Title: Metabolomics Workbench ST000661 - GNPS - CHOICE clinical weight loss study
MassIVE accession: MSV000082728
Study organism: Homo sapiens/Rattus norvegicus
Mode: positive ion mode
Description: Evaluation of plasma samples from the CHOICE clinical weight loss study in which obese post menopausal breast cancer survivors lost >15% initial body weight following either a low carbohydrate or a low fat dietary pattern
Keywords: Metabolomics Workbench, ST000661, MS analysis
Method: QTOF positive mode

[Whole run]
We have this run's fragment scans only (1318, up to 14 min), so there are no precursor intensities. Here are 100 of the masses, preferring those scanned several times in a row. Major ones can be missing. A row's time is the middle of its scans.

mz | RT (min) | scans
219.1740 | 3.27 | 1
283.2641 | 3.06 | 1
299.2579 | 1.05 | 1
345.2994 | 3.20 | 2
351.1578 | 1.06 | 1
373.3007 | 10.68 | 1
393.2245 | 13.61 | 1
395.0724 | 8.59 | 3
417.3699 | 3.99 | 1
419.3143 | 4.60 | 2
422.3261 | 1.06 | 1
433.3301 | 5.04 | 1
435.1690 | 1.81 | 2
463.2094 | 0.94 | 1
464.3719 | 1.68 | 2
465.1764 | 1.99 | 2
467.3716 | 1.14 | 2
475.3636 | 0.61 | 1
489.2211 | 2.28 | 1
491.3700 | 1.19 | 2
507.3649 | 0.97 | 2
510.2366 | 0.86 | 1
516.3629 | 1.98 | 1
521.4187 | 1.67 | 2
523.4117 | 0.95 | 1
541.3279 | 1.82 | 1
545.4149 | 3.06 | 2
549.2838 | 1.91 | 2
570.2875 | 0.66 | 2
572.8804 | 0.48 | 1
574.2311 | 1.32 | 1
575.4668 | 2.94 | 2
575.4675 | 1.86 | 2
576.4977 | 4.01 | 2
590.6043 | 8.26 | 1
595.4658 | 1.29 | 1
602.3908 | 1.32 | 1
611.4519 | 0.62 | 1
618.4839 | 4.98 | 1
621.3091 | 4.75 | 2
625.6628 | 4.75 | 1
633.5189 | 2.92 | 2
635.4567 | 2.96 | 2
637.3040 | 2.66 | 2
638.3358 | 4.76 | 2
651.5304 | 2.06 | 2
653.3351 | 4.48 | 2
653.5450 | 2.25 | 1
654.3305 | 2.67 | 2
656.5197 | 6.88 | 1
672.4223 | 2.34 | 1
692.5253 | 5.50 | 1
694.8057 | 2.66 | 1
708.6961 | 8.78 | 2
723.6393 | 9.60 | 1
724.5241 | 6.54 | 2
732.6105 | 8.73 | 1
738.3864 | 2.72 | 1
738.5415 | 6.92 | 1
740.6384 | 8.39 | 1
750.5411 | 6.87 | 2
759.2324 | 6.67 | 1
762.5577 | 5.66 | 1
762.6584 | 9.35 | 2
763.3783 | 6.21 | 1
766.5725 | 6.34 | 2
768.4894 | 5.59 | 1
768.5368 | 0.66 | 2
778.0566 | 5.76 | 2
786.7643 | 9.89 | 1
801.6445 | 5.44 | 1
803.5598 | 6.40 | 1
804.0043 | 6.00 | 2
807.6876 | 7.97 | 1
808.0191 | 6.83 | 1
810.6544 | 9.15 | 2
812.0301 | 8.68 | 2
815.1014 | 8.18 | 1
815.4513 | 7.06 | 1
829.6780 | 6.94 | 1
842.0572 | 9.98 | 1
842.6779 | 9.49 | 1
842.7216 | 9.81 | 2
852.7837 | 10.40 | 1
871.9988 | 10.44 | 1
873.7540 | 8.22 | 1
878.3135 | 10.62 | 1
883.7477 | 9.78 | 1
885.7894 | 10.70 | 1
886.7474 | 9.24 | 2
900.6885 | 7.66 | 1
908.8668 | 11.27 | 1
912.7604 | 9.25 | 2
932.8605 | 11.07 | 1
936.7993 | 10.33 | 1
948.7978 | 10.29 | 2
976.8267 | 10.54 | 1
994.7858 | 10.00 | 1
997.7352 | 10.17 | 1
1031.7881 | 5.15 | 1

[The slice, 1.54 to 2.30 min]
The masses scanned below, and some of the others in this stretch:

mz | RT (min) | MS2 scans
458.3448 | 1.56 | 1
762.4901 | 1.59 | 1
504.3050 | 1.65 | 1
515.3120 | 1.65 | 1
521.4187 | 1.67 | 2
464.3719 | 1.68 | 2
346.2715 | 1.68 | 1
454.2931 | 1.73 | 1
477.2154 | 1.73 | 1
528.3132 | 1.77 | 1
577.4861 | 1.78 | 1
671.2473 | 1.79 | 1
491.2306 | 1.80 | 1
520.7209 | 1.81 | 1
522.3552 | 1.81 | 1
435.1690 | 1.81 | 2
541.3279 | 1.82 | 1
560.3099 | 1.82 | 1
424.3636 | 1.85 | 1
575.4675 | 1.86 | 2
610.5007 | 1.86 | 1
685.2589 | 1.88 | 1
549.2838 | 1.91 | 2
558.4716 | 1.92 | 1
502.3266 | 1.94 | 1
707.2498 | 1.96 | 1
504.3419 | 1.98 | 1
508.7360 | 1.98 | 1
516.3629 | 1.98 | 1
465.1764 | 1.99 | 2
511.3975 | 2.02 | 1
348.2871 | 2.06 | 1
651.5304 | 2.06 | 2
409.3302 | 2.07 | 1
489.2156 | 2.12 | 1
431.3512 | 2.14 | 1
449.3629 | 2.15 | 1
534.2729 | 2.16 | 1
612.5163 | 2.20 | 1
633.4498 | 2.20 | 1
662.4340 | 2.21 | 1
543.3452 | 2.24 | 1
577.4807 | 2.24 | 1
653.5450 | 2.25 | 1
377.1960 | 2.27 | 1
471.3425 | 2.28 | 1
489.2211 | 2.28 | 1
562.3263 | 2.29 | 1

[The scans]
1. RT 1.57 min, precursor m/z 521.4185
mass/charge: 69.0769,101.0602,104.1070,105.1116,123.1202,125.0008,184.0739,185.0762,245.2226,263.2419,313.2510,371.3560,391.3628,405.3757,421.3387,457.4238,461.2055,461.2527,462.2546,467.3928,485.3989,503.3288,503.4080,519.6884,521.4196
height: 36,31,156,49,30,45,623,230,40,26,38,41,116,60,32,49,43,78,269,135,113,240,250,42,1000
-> Neutral losses: 2 H2O to 485.3989. Small ions: 104.1070 C5H14NO+. Commonly read as 104.1070 (choline), though other structures fit.

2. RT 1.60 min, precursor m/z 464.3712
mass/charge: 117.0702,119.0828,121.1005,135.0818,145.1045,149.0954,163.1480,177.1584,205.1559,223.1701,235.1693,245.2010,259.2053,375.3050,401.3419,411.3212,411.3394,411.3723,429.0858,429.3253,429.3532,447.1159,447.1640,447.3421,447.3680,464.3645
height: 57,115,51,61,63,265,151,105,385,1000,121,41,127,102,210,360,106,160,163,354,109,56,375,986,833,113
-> Ion formula C28H50NO4+; adduct and structure open. A better scan would help confirm this.

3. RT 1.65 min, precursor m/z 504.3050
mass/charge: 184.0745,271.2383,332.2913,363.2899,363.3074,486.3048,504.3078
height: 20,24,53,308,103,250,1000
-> Best ion formula, uncertain: C25H47NO7P+. Estimated probability 0.84. Class: Glycerophospholipids.
Fragment ions: 504.3078 precursor; 363.2899 C23H39O3+; 184.0745 C5H15NO4P+

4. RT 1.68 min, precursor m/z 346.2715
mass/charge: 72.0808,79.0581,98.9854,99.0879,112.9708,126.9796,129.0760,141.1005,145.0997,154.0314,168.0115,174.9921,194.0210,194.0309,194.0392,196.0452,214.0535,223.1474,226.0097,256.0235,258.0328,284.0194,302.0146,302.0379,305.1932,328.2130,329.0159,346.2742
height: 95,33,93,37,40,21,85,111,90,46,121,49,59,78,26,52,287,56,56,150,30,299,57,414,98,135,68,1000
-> Best ion formula, uncertain: C22H36NO2+. A better scan would help confirm this.

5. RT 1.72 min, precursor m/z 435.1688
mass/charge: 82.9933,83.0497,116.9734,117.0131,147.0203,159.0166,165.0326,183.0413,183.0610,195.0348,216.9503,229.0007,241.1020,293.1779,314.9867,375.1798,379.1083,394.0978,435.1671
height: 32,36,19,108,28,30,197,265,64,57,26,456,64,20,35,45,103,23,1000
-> Neutral losses: C4H8 to 379.1083. Small ions: 83.0497 C5H7O+.

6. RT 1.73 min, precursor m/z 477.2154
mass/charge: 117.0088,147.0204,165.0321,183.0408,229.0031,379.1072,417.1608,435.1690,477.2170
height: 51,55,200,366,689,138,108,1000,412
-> Best ion formula, uncertain: C22H39O7P2+. Estimated probability 0.74.
Fragment ions: 477.2170 precursor; 435.1690 C19H33O7P2+; 417.1608 C19H31O6P2+; 379.1072 C15H25O7P2+; 229.0031 C5H11O6P2+; 165.0321 C5H10O4P+; 147.0204 C5H8O3P+

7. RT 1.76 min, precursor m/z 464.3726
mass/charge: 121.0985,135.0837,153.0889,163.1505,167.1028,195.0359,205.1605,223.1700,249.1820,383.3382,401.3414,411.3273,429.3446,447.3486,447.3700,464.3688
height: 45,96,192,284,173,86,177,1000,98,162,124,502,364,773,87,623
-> Neutral losses: NH3 to 447.3486. Candidate ion formulas, none certain: C28H50NO4+, score 0.89. Under C28H50NO4+: peaks explained: 447.3486 C28H47O4+, 411.3273 C28H43O2+, 401.3414 C27H45O2+, 223.1700 C14H23O2+.

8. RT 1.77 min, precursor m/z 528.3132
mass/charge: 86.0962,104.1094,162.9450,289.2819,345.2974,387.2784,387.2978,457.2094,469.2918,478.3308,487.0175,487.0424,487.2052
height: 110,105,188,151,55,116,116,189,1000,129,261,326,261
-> Neutral losses: C2H8NO4P to 387.2978. Small ions: 86.0962 C5H12N+.

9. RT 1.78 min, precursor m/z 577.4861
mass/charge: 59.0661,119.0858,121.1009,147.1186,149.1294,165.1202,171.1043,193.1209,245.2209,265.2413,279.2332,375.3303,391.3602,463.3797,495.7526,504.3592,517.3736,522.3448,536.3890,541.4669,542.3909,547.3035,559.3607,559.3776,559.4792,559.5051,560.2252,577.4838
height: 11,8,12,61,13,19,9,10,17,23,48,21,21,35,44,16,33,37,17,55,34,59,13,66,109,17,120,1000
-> Neutral losses: H2O to 559.4792, 2 H2O to 541.4669. Small ions: 121.1009 C9H13+, 119.0858 C9H11+.

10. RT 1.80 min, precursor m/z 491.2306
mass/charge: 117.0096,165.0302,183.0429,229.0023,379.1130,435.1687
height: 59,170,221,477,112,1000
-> Best ion formula, uncertain: C23H41O7P2+. Estimated probability 0.59.
Fragment ions: 435.1687 C19H33O7P2+; 229.0023 C5H11O6P2+

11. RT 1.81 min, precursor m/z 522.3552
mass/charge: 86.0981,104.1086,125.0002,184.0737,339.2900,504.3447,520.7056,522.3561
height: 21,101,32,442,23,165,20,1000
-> Level 3: LPC 18:1 | C26H52NO7P | [M+H]+.
Fragment ions: 522.3561 precursor; 504.3447 C26H51NO6P+; 339.2900 C21H39O3+; 184.0737 C5H15NO4P+; 125.0002 C2H6O4P+

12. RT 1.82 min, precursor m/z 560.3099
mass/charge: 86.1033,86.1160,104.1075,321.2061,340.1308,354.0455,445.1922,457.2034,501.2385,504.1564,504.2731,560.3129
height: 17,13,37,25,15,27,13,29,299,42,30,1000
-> Elutes with scan 11, and together they fit one molecule, C26H52NO7P, as [M+H]+ there and [M+K]+ here. Probably LPC 18:1, C26H52NO7P, as [M+K]+. A better scan would help confirm this. Estimated probability 0.71.
Fragment ions: 560.3129 precursor; 501.2385 C23H43KO7P+; 340.1308 C11H28KNO6P+; 104.1075 C5H14NO+

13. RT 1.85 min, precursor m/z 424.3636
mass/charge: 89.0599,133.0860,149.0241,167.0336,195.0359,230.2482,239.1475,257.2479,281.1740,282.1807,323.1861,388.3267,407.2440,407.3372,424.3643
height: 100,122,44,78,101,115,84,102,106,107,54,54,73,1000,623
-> Likely Laureth-5, CCCCCCCCCCCCOCCOCCOCCOCCOCCO or a close isomer (C22H46O6, [M+NH4]+). Estimated probability 0.71. Class: Organooxygen compounds. A better scan would help confirm this.
Fragment ions: 424.3643 precursor; 407.3372 C22H47O6+; 230.2482 C14H32NO+

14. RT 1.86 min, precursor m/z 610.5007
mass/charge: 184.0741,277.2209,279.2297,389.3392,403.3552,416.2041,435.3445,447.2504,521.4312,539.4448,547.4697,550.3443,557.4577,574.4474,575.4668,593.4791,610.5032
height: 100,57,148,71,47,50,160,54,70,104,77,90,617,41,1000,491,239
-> Neutral losses: NH3 to 593.4791, H2O + NH3 to 575.4668.

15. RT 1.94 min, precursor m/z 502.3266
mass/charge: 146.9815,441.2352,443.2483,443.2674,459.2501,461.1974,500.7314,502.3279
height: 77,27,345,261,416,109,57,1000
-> Best ion formula, uncertain: C24H50NNaO6P+. A better scan would help confirm this.

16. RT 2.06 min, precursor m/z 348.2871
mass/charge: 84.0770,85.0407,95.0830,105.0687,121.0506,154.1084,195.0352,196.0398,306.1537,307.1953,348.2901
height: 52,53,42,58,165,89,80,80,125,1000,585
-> Best ion formula, uncertain: C22H38NO2+. A better scan would help confirm this. Much of the strong signal is not assigned to this ion.

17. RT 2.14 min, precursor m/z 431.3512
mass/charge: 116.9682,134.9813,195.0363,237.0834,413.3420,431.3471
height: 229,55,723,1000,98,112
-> Best ion formula, uncertain: C28H47O3+. This ion alone may not settle the call. Much of the strong signal is not assigned to this ion.

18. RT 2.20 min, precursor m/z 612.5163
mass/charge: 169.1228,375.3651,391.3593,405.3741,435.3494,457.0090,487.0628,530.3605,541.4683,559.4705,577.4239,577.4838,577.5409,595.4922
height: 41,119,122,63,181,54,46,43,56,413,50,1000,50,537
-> C36H70NO6+; most likely C36H66O6 as [M+NH4]+. No structure assigned. Estimated probability 0.84.
Fragment ions: 595.4922 C36H67O6+; 577.4838 C36H65O5+; 559.4705 C36H63O4+; 405.3741 C27H49O2+; 391.3593 C26H47O2+; 169.1228 C10H17O2+

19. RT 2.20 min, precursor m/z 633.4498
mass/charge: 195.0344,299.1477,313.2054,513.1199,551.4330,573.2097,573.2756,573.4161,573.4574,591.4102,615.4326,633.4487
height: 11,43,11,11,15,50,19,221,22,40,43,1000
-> Best ion formula, uncertain: C36H66KO6+. This ion alone may not settle the call.

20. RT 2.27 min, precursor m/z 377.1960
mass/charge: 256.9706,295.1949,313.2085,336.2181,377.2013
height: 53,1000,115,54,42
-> Candidate ion formulas, none certain: C22H25N4O2+, score 0.11.

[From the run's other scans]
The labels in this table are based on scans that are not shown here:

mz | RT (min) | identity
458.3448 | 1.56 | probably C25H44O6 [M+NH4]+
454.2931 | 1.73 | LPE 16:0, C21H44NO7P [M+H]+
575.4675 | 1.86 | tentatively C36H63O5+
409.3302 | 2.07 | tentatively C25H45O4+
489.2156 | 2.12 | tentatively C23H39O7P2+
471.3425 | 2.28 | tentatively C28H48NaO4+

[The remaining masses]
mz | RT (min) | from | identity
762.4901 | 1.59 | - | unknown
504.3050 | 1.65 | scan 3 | tentatively C25H47NO7P+
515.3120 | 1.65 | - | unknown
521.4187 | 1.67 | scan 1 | unknown
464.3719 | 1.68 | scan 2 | probably C28H50NO4+
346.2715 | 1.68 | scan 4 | tentatively C22H36NO2+
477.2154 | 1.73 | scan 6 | tentatively C22H39O7P2+
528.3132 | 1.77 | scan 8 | unknown
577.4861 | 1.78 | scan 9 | unknown
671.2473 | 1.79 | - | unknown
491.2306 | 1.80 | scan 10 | tentatively C23H41O7P2+
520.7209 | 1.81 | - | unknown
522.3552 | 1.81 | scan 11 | LPC 18:1, C26H52NO7P [M+H]+
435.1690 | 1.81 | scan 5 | unknown
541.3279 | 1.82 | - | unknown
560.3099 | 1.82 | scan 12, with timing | probably [M+K]+ of the molecule that gives 522.3552 (LPC 18:1)
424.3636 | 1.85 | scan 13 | likely Laureth-5 or an isomer, C22H46O6 [M+NH4]+, usually a lab contaminant
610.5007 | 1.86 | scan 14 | unknown
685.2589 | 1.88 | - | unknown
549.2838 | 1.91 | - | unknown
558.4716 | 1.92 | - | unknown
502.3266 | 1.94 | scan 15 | tentatively C24H50NNaO6P+
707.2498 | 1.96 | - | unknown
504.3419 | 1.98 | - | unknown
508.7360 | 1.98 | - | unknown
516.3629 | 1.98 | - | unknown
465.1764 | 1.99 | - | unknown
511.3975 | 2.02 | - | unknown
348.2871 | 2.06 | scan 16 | tentatively C22H38NO2+ (the spectrum may be mixed)
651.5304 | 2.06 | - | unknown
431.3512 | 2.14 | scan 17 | tentatively C28H47O3+ (the spectrum may be mixed)
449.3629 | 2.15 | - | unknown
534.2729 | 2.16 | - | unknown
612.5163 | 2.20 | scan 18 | probably C36H66O6 [M+NH4]+
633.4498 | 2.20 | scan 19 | tentatively C36H66KO6+
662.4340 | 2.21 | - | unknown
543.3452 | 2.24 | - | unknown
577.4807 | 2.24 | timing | probably [M+H-H2O]+ of the molecule that gives 612.5163 (C36H66O6)
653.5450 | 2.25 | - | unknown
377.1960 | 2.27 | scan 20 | unknown
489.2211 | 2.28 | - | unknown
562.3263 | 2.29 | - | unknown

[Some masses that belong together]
- At 1.81 min, 2 masses probably come from one molecule, LPC 18:1 (C26H52NO7P): 522.3552 [M+H]+ and 560.3099 [M+K]+.
- At 2.20 min, 2 masses probably come from one molecule, C36H66O6: 612.5163 [M+NH4]+ and 577.4807 [M+H-H2O]+.